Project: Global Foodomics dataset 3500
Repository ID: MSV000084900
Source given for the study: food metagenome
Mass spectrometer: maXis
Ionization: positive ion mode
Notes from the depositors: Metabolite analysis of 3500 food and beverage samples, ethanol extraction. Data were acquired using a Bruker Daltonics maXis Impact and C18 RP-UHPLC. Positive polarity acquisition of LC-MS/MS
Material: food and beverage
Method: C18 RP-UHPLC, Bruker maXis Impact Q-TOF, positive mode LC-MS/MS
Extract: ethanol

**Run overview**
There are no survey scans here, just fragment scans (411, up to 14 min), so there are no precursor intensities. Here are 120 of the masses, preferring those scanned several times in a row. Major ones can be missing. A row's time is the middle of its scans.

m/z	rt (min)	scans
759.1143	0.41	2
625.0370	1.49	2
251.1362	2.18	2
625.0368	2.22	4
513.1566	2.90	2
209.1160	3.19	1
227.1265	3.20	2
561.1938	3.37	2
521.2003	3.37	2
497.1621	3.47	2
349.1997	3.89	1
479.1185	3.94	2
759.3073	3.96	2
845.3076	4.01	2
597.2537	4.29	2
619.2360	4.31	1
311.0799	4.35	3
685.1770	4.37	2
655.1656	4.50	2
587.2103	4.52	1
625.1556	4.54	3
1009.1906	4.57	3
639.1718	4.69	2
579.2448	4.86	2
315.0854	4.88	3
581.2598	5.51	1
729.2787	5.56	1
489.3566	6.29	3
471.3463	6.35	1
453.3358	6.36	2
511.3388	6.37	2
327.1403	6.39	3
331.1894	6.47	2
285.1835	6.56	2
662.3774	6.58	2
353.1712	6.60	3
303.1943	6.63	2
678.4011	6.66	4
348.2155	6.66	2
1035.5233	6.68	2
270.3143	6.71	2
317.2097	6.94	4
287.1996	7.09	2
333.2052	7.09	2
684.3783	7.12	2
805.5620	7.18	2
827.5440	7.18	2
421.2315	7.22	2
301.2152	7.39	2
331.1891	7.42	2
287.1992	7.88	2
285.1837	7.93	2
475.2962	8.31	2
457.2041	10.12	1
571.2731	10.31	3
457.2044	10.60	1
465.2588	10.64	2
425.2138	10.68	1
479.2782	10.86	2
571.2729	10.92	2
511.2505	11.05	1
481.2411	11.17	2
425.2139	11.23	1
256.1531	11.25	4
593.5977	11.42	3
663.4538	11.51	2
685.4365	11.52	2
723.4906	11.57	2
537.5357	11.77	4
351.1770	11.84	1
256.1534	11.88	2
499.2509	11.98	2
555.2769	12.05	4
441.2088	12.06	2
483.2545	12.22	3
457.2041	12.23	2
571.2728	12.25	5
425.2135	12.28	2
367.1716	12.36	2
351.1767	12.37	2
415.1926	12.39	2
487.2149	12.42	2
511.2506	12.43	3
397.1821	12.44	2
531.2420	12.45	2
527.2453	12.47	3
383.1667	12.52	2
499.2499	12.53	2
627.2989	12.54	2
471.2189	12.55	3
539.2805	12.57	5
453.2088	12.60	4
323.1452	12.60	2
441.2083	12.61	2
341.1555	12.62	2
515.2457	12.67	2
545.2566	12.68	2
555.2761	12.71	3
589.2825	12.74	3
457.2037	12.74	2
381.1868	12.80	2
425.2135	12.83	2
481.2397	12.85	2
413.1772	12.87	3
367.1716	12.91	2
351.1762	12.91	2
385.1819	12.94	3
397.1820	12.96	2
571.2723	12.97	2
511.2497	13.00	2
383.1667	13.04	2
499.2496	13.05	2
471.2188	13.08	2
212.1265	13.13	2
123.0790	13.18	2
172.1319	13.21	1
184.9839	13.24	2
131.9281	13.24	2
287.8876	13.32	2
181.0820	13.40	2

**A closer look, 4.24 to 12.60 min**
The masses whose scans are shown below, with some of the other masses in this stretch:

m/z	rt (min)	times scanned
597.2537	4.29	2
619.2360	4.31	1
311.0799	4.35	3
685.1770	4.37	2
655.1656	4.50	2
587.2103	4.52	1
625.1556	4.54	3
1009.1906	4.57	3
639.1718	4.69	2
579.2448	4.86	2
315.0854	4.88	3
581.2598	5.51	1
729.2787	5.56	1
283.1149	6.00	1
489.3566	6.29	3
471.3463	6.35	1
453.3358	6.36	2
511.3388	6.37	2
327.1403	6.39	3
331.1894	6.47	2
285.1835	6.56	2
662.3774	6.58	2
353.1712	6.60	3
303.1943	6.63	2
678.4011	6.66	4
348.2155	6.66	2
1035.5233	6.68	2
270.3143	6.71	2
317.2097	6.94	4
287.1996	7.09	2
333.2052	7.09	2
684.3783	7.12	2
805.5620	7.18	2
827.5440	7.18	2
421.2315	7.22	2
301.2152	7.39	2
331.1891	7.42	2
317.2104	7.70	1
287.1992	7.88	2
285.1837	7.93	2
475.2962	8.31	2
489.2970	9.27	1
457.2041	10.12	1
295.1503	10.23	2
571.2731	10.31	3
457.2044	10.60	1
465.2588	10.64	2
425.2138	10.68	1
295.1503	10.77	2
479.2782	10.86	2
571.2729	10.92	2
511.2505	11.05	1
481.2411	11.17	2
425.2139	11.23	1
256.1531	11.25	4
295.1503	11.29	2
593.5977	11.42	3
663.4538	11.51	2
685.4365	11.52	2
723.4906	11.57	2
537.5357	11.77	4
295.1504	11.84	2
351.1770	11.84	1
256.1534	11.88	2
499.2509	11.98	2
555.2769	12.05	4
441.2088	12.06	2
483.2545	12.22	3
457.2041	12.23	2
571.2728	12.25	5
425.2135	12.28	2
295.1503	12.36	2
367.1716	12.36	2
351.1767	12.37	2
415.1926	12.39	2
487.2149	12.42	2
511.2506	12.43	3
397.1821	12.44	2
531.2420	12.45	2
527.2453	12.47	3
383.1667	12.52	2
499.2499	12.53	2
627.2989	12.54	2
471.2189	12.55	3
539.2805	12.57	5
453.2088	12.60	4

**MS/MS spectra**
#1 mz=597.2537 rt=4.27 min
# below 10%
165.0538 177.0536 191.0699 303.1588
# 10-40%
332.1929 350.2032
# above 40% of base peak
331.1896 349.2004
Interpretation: Ion formula probably C26H46NO10S2+. The selected precursor is its M+1 isotope peak. Estimated probability 0.53.

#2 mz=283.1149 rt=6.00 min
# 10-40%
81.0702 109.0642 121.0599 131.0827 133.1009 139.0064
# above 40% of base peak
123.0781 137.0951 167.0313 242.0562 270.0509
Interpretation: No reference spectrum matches. No confident formula. Small ions: 133.1009 C10H13+, 81.0702 C6H9+.

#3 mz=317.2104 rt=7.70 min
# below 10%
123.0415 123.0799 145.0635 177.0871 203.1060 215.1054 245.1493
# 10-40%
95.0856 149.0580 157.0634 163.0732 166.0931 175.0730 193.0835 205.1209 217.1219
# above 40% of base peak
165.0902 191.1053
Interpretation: C20H29O3+; most likely C20H28O3 as [M+H]+. No structure assigned. Estimated probability 0.76. Class: Prenol lipids.
Possible structures for C20H28O3 [M+H]+ (probability): 11-Hydroxysugiol, CC(C)c1cc2c(c(O)c1O)C1(C)CCCC(C)(C)C1CC2=O 11%; CC(C)c1cc2c(c(O)c1O)C1(C)CCCC(C)(C)C1C(=O)C2 5%; 20-deoxocarnosol, CC(C)c1cc2c(c(O)c1O)C13CCCC(C)(C)C1CC2OC3 5%; CC(C)c1cc2c(c(O)c1O)CCC1C(C)(C)CC(=O)CC21C 5%; Rosmaridiphenol, CC(C)c1cc2c(c(O)c1O)C(=O)C1CCCC(C)(C)C1CC2 4%; none of these 70%
Peak formulas, by exact mass: 217.1219 C14H17O2+; 215.1054 C14H15O2+; 205.1209 C13H17O2+; 203.1060 C13H15O2+; 191.1053 C12H15O2+; 175.0730 C11H11O2+; 165.0902 C10H13O2+; 163.0732 C10H11O2+; 157.0634 C11H9O+; 149.0580 C9H9O2+; 145.0635 C10H9O+; 123.0799 C8H11O+; 95.0856 C7H11+

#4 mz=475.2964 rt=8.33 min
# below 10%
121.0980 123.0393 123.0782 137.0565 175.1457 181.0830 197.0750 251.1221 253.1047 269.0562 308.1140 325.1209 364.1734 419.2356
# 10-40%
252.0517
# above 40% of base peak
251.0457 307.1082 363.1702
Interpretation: C28H44O4P+; most likely C28H43O4P as [M+H]+. No structure assigned. Estimated probability 0.87. Class: Organic phosphoric acids and derivatives.
Peak formulas, by exact mass: 363.1702 C20H28O4P+; 307.1082 C16H20O4P+; 123.0782 C8H11O+

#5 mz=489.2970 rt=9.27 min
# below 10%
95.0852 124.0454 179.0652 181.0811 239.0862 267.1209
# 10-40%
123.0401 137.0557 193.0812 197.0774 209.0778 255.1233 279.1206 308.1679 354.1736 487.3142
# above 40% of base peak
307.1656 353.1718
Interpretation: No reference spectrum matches. No confident formula. Small ions: 95.0852 C7H11+.

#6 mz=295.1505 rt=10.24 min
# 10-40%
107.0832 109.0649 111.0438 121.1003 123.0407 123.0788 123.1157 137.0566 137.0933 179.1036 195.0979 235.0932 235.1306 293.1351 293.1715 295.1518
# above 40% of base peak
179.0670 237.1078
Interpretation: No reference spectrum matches. No confident formula. Small ions: 121.1003 C9H13+.

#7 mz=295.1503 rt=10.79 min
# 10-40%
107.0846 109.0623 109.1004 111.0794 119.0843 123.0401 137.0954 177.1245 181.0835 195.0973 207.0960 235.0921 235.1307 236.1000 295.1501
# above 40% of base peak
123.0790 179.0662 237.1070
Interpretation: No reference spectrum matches. No confident formula. Small ions: 109.1004 C8H13+.

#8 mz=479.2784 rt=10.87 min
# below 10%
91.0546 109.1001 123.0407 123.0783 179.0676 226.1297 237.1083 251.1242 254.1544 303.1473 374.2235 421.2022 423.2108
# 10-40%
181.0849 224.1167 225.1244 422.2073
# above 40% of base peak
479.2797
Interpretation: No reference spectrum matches. No confident formula. Mass differences fit C4H8 to 423.2108.

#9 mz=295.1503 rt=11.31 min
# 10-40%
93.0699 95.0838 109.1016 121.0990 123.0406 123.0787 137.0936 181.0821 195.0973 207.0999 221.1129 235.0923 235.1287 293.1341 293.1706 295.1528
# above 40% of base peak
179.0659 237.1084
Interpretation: Ion formula probably C14H24NaO5+. A better scan would help confirm this. Estimated probability 0.67.
Possible structures for C14H24O5 [M+Na]+ (probability): 1,2-bis[(4S)-2,2-dimethyl-1,3-dioxolan-4-yl]but-3-en-2-ol, C=CC(O)(CC1COC(C)(C)O1)C1COC(C)(C)O1 10%; none of these 90%
Peak formulas, by exact mass: 295.1528 precursor; 235.1287 C12H20NaO3+; 235.0923 C11H16NaO4+; 221.1129 C11H18NaO3+; 207.0999 C12H15O3+; 195.0973 C9H16NaO3+; 179.0659 C8H12NaO3+; 109.1016 C8H13+; 93.0699 C7H9+

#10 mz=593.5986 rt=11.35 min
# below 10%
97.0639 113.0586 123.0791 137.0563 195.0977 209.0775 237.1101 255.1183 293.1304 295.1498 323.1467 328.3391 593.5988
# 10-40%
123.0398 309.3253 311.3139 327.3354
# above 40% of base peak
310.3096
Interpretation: Tentatively CCCCCCCCCCCCCCCCCC(=O)NCCNC(=O)CCCCCCCCCCCCCCCCC or a related isomer (C38H76N2O2, [M+H]+). Estimated probability 0.66.
Peak formulas, by exact mass: 593.5988 precursor; 327.3354 C20H43N2O+; 310.3096 C20H40NO+; 309.3253 C20H41N2+; 123.0791 C8H11O+; 97.0639 C6H9O+

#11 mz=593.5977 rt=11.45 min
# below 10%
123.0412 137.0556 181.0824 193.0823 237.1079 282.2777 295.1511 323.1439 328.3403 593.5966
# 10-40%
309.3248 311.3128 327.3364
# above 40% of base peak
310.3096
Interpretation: Likely CCCCCCCCCCCCCCCCCC(=O)NCCNC(=O)CCCCCCCCCCCCCCCCC or a close isomer (C38H76N2O2, [M+H]+). Estimated probability 0.72. Class: Fatty Acyls.
Peak formulas, by exact mass: 593.5966 precursor; 327.3364 C20H43N2O+; 310.3096 C20H40NO+; 309.3248 C20H41N2+

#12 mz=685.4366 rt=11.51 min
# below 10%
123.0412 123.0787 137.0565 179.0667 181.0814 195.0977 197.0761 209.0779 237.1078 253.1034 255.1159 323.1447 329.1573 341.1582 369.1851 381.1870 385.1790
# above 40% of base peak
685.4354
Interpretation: Ion formula probably C42H63NaO4P+. This ion alone may not settle the call.

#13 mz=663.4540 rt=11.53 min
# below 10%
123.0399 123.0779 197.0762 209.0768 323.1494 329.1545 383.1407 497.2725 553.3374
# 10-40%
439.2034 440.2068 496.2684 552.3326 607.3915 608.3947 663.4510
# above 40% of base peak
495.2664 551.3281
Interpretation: Tris(2,4-di-tert-butylphenyl)phosphate, C42H63O4P, [M+H]+, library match (level 2). SMILES CC(C)(C)c1ccc(OP(=O)(Oc2ccc(C(C)(C)C)cc2C(C)(C)C)Oc2ccc(C(C)(C)C)cc2C(C)(C)C)c(C(C)(C)C)c1. Class: Organic acids and derivatives / Organic phosphoric acids and derivatives.
Peak formulas, by exact mass: 607.3915 C38H56O4P+; 551.3281 C34H48O4P+; 495.2664 C30H40O4P+; 439.2034 C26H32O4P+; 383.1407 C22H24O4P+

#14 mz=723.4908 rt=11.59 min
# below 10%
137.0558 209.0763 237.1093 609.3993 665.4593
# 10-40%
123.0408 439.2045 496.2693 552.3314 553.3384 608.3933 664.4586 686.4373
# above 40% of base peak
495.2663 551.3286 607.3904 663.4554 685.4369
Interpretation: Ion formula probably C41H72O8P+. A better scan would help confirm this. Much of the strong signal is not assigned to this ion.

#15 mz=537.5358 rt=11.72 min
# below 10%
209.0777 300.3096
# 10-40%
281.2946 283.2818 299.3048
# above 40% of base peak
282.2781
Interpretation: Tentatively N-[2-(hexadecanoylamino)ethyl]hexadecanamide, CCCCCCCCCCCCCCCC(=O)NCCNC(=O)CCCCCCCCCCCCCCC or a related isomer (C34H68N2O2, [M+H]+). Estimated probability 0.65. Class: Fatty Acyls.
Peak formulas, by exact mass: 299.3048 C18H39N2O+; 282.2781 C18H36NO+; 281.2946 C18H37N2+

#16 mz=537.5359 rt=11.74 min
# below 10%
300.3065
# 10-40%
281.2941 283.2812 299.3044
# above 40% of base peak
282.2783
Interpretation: Tentatively N-[2-(hexadecanoylamino)ethyl]hexadecanamide, CCCCCCCCCCCCCCCC(=O)NCCNC(=O)CCCCCCCCCCCCCCC or a related isomer (C34H68N2O2, [M+H]+). Estimated probability 0.68. Class: Fatty Acyls.
Peak formulas, by exact mass: 299.3044 C18H39N2O+; 282.2783 C18H36NO+; 281.2941 C18H37N2+

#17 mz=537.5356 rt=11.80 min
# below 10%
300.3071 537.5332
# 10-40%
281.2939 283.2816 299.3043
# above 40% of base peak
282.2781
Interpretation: Tentatively N-[2-(hexadecanoylamino)ethyl]hexadecanamide, CCCCCCCCCCCCCCCC(=O)NCCNC(=O)CCCCCCCCCCCCCCC or a related isomer (C34H68N2O2, [M+H]+). Estimated probability 0.68. Class: Fatty Acyls.
Peak formulas, by exact mass: 537.5332 precursor; 299.3043 C18H39N2O+; 282.2781 C18H36NO+; 281.2939 C18H37N2+

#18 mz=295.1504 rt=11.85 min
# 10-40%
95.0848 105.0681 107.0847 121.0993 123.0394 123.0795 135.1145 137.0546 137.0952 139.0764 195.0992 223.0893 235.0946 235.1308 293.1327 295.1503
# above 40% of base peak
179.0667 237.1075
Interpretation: Ion formula probably C14H24NaO5+. A better scan would help confirm this. Estimated probability 0.76.
Possible structures for C14H24O5 [M+Na]+ (probability): 1,2-bis[(4S)-2,2-dimethyl-1,3-dioxolan-4-yl]but-3-en-2-ol, C=CC(O)(CC1COC(C)(C)O1)C1COC(C)(C)O1 12%; none of these 88%
Peak formulas, by exact mass: 295.1503 precursor; 235.0946 C11H16NaO4+; 179.0667 C8H12NaO3+; 137.0952 C9H13O+; 123.0795 C8H11O+; 107.0847 C8H11+; 95.0848 C7H11+

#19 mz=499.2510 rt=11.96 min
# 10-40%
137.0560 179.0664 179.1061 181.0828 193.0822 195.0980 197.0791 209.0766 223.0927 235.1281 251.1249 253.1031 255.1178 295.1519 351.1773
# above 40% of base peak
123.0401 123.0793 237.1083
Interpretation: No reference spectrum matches. Formula candidates: C23H40NaO10+ 0.11.

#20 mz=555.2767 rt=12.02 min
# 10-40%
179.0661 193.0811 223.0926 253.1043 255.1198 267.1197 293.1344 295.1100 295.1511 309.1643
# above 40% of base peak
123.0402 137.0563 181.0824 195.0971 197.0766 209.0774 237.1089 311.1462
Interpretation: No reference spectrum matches. Formula candidates: C26H44NaO11+ 0.13.

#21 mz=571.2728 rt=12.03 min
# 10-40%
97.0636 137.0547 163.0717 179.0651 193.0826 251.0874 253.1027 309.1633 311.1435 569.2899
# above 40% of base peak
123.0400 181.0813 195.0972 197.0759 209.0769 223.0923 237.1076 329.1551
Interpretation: Ion formula probably C34H39N2O6+. This spectrum alone may not be enough to confirm it. Estimated probability 0.59.
Peak formulas, by exact mass: 311.1435 C23H19O+; 309.1633 C24H21+; 253.1027 C13H17O5+; 251.0874 C13H15O5+; 223.0923 C7H15N2O6+; 197.0759 C5H13N2O6+; 195.0972 C6H15N2O5+; 179.0651 C5H11N2O5+; 137.0547 C3H9N2O4+; 97.0636 C6H9O+

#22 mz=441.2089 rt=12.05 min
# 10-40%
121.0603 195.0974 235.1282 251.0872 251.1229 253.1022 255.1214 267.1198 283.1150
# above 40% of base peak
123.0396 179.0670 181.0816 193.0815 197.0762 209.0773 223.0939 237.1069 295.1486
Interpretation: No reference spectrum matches. Formula candidates: C20H34NaO9+ 0.14. Mass differences fit C6H10O4 to 295.1486.

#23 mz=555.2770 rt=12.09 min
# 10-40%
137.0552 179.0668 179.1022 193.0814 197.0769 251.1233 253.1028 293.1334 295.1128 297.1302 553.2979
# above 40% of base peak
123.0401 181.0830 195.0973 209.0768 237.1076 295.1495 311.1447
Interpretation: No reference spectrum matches. Formula candidates: C26H44NaO11+ 0.10.

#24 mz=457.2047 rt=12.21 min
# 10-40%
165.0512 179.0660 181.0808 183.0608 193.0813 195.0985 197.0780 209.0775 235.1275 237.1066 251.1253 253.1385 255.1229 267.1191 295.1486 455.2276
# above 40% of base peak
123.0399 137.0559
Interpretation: C20H34NaO10+; most likely C20H34O10 as [M+Na]+. No structure assigned. Estimated probability 0.83.
Peak formulas, by exact mass: 295.1486 C14H24NaO5+; 255.1229 C13H19O5+; 253.1385 C12H22NaO4+; 235.1275 C12H20NaO3+; 183.0608 C7H12NaO4+; 179.0660 C8H12NaO3+; 165.0512 C7H10NaO3+; 137.0559 C6H10NaO2+

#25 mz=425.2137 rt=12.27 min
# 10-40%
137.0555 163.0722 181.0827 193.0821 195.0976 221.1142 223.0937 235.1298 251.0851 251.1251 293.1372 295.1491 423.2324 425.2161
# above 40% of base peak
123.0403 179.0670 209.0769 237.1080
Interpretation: C20H34NaO8+; most likely C20H34O8 as [M+Na]+. No structure assigned. Estimated probability 0.90.
Peak formulas, by exact mass: 425.2161 precursor; 251.0851 C11H16NaO5+; 195.0976 C9H16NaO3+; 179.0670 C8H12NaO3+; 163.0722 C8H12NaO2+; 137.0555 C6H10NaO2+

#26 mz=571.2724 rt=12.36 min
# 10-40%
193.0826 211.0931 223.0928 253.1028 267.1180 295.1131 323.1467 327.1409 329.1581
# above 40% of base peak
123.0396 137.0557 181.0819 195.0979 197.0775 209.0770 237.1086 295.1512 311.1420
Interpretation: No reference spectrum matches. Formula candidates: C26H44NaO12+ 0.09.

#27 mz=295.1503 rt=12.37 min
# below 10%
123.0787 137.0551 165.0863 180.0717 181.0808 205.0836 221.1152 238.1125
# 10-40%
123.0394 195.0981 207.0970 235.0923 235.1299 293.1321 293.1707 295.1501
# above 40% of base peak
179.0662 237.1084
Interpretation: Ion formula probably C14H24NaO5+. Estimated probability 0.80.
Possible structures for C14H24O5 [M+Na]+ (probability): 1,2-bis[(4S)-2,2-dimethyl-1,3-dioxolan-4-yl]but-3-en-2-ol, C=CC(O)(CC1COC(C)(C)O1)C1COC(C)(C)O1 16%; none of these 84%
Peak formulas, by exact mass: 295.1501 precursor; 235.0923 C11H16NaO4+; 207.0970 C10H16NaO3+; 195.0981 C9H16NaO3+; 179.0662 C8H12NaO3+; 165.0863 C8H14NaO2+; 137.0551 C6H10NaO2+; 123.0787 C8H11O+

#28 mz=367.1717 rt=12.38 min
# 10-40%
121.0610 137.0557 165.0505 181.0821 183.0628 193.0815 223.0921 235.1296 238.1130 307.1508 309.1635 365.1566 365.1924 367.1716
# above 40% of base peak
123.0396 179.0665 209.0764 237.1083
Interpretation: Ion formula probably C17H28NaO7+. This spectrum alone may not be enough to confirm it. Estimated probability 0.69.
Peak formulas, by exact mass: 367.1716 precursor; 309.1635 C15H26NaO5+; 235.1296 C12H20NaO3+; 223.0921 C10H16NaO4+; 179.0665 C8H12NaO3+; 165.0505 C7H10NaO3+; 137.0557 C6H10NaO2+; 121.0610 C6H10NaO+

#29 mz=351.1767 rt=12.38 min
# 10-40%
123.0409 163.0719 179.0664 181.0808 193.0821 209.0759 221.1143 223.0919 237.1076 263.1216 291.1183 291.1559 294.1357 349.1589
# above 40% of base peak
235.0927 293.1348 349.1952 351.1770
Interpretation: C17H28NaO6+; most likely C17H28O6 as [M+Na]+. No structure assigned. Estimated probability 0.82.
Peak formulas, by exact mass: 351.1770 precursor; 291.1183 C14H20NaO5+; 263.1216 C13H20NaO4+; 235.0927 C11H16NaO4+; 223.0919 C10H16NaO4+; 179.0664 C8H12NaO3+; 163.0719 C8H12NaO2+

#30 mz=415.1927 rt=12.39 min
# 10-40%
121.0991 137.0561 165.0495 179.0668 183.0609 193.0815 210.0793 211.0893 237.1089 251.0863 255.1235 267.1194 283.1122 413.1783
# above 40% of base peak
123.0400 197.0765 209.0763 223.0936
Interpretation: Ion formula probably C18H32NaO9+. This ion alone may not settle the call. Estimated probability 0.88.
Peak formulas, by exact mass: 283.1122 C12H20NaO6+; 267.1194 C12H20NaO5+; 251.0863 C11H16NaO5+; 197.0765 C8H14NaO4+; 183.0609 C7H12NaO4+; 179.0668 C8H12NaO3+; 165.0495 C7H10NaO3+; 137.0561 C6H10NaO2+

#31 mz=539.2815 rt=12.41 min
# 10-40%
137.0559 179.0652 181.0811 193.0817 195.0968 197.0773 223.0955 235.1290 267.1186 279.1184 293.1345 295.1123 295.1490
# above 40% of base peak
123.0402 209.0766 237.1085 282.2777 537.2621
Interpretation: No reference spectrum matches. Formula candidates: C26H44NaO10+ 0.10.

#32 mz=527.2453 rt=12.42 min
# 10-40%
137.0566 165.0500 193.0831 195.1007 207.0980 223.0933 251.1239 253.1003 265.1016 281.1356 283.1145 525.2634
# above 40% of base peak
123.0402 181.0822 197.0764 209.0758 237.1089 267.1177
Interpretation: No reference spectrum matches. Formula candidates: C24H40NaO11+ 0.12.

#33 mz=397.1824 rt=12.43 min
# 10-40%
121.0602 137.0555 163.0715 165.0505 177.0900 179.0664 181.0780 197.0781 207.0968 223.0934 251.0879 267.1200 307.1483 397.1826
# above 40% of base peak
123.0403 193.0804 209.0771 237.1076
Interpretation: C18H30NaO8+; most likely C18H30O8 as [M+Na]+. No structure assigned. Estimated probability 0.87.
Peak formulas, by exact mass: 397.1826 precursor; 307.1483 C15H24NaO5+; 251.0879 C11H16NaO5+; 207.0968 C10H16NaO3+; 179.0664 C8H12NaO3+; 177.0900 C11H13O2+; 165.0505 C7H10NaO3+; 163.0715 C8H12NaO2+; 137.0555 C6H10NaO2+; 121.0602 C6H10NaO+

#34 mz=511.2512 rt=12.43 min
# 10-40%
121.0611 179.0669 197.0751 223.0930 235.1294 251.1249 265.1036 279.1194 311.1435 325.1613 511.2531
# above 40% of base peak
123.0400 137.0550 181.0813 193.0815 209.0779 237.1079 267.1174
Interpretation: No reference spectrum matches. Formula candidates: C24H40NaO10+ 0.11.

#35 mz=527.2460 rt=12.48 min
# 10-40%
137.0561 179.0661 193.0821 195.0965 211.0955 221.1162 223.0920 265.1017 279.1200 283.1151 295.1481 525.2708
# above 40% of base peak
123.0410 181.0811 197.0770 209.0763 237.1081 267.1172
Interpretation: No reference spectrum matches. Formula candidates: C24H40NaO11+ 0.10.

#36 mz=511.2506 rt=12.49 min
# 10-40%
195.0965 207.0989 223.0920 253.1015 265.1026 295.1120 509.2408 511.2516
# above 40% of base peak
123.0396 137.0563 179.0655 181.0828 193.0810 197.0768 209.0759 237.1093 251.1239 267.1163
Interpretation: Ion formula probably C22H35N6O8+. This spectrum alone may not be enough to confirm it. Estimated probability 0.59.
Possible structures for C22H34N6O8 [M+H]+ (probability): CC(NC(=O)C1CCCN1C(=O)CNC(=O)C1CC(O)CN1C(=O)C1CCCN1C(=O)CN)C(=O)O 39%; none of these 61%

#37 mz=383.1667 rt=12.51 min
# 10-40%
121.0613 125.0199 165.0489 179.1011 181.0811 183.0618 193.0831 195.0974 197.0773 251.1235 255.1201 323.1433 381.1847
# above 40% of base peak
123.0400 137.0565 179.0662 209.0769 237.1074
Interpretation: C17H28NaO8+; most likely C17H28O8 as [M+Na]+. No structure assigned. Estimated probability 0.89.
Peak formulas, by exact mass: 323.1433 C15H24NaO6+; 251.1235 C12H20NaO4+; 197.0773 C8H14NaO4+; 195.0974 C9H16NaO3+; 183.0618 C7H12NaO4+; 179.0662 C8H12NaO3+; 137.0565 C6H10NaO2+; 125.0199 C4H6NaO3+; 121.0613 C6H10NaO+

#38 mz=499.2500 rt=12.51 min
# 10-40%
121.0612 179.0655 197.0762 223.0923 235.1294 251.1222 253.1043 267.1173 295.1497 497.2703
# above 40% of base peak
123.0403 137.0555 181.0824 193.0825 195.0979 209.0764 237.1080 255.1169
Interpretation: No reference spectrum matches. Formula candidates: C23H40NaO10+ 0.12.

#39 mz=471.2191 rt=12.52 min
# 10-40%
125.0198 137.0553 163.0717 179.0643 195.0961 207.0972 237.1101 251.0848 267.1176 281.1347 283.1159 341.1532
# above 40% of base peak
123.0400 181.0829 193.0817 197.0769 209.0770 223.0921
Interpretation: Ion formula probably C21H36NaO10+. This ion alone may not settle the call. Estimated probability 0.72.
Peak formulas, by exact mass: 341.1532 C15H26NaO7+; 283.1159 C14H19O6+; 267.1176 C12H20NaO5+; 223.0921 C10H16NaO4+; 207.0972 C10H16NaO3+; 197.0769 C8H14NaO4+; 195.0961 C9H16NaO3+; 163.0717 C8H12NaO2+; 137.0553 C6H10NaO2+; 125.0198 C4H6NaO3+

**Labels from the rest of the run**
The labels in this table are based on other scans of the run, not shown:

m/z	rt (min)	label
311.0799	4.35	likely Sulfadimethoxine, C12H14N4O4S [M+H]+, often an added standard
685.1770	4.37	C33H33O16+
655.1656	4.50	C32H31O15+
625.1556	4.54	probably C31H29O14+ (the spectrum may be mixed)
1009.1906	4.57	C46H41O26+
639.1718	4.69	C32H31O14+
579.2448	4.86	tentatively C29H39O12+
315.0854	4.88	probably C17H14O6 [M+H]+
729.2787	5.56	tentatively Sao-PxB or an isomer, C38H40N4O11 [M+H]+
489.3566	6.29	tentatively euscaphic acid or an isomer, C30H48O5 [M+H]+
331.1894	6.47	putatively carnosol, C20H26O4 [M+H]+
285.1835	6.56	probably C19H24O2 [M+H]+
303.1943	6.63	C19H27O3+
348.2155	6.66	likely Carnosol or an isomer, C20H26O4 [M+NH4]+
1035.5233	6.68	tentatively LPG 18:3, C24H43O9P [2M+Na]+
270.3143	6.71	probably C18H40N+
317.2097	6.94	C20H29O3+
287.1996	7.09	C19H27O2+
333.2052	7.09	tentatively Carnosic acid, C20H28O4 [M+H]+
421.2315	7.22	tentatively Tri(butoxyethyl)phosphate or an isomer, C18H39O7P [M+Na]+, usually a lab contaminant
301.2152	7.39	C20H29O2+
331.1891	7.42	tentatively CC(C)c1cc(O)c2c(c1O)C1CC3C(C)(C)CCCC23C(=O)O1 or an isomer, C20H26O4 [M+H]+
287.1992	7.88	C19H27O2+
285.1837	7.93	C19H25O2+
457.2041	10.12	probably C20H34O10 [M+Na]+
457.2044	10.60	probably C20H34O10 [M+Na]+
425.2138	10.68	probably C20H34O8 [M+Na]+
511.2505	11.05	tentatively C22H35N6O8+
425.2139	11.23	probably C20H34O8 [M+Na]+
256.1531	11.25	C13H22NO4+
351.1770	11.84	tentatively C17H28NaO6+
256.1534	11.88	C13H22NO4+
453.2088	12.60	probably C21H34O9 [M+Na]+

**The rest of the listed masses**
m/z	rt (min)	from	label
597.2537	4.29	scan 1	perhaps an isotope peak of C26H46NO10S2+
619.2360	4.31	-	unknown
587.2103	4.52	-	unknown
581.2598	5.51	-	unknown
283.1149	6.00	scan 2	unknown
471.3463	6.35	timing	probably [M+H-H2O]+ of the molecule that gives 489.3566 (tentatively euscaphic acid or an isomer)
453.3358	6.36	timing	probably [M+H-2H2O]+ of the molecule that gives 489.3566 (tentatively euscaphic acid or an isomer)
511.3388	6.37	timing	probably [M+Na]+ of the molecule that gives 489.3566 (tentatively euscaphic acid or an isomer)
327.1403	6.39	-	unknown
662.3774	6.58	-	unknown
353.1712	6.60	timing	probably [M+Na]+ of the molecule that gives 348.2155 (likely Carnosol or an isomer)
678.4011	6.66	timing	probably [2M+NH4]+ of the molecule that gives 348.2155 (likely Carnosol or an isomer)
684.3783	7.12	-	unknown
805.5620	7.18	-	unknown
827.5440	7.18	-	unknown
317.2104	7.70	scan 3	probably C20H28O3 [M+H]+
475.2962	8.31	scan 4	probably C28H43O4P [M+H]+
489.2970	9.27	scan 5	unknown
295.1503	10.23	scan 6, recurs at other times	unknown (perhaps background, or a peak's tail)
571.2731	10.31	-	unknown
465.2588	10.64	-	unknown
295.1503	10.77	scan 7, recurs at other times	unknown (perhaps background, or a peak's tail)
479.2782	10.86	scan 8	unknown
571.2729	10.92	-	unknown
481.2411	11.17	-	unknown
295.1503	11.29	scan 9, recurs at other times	tentatively C14H24NaO5+ (perhaps background, or a peak's tail)
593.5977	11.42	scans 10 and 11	likely CCCCCCCCCCCCCCCCCC(=O)NCCNC(=O)CCCCCCCCCCCCCCCCC or an isomer, C38H76N2O2 [M+H]+, usually a lab contaminant
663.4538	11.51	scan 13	putatively Tris(2,4-di-tert-butylphenyl)phosphate, C42H63O4P [M+H]+, usually a lab contaminant
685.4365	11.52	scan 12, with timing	probably [M+Na]+ of the molecule that gives 663.4538 (putatively Tris(2,4-di-tert-butylphenyl)phosphate), usually a lab contaminant
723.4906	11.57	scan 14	tentatively C41H72O8P+ (the spectrum may be mixed)
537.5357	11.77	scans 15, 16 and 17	tentatively N-[2-(hexadecanoylamino)ethyl]hexadecanamide or an isomer, C34H68N2O2 [M+H]+, usually a lab contaminant
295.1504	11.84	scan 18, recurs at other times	tentatively C14H24NaO5+ (perhaps background, or a peak's tail)
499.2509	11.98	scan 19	unknown
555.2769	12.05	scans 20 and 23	unknown
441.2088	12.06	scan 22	unknown
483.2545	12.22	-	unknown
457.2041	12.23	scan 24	probably C20H34O10 [M+Na]+
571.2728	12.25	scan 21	tentatively C34H39N2O6+
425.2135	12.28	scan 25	probably C20H34O8 [M+Na]+
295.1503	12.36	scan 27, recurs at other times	tentatively C14H24NaO5+ (perhaps background, or a peak's tail)
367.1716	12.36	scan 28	tentatively C17H28NaO7+
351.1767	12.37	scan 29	probably C17H28O6 [M+Na]+
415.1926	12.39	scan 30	tentatively C18H32NaO9+
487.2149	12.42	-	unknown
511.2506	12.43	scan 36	tentatively C22H35N6O8+
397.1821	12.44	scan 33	probably C18H30O8 [M+Na]+
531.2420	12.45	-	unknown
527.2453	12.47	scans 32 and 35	unknown
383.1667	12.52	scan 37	probably C17H28O8 [M+Na]+
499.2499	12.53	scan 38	unknown
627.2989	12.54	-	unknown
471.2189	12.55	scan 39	tentatively C21H36NaO10+
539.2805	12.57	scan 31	unknown

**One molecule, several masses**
- At 6.29 min, 4 masses probably come from one molecule, tentatively euscaphic acid or an isomer (C30H48O5): 489.3566 [M+H]+, 511.3388 [M+Na]+, 471.3463 [M+H-H2O]+ and 453.3358 [M+H-2H2O]+.
- At 6.66 min, 3 masses probably come from one molecule, likely Carnosol or an isomer (C20H26O4): 348.2155 [M+NH4]+, 353.1712 [M+Na]+ and 678.4011 [2M+NH4]+.
- At 11.51 min, 2 masses probably come from one molecule, putatively Tris(2,4-di-tert-butylphenyl)phosphate (C42H63O4P), usually a lab contaminant: 663.4538 [M+H]+ and 685.4365 [M+Na]+.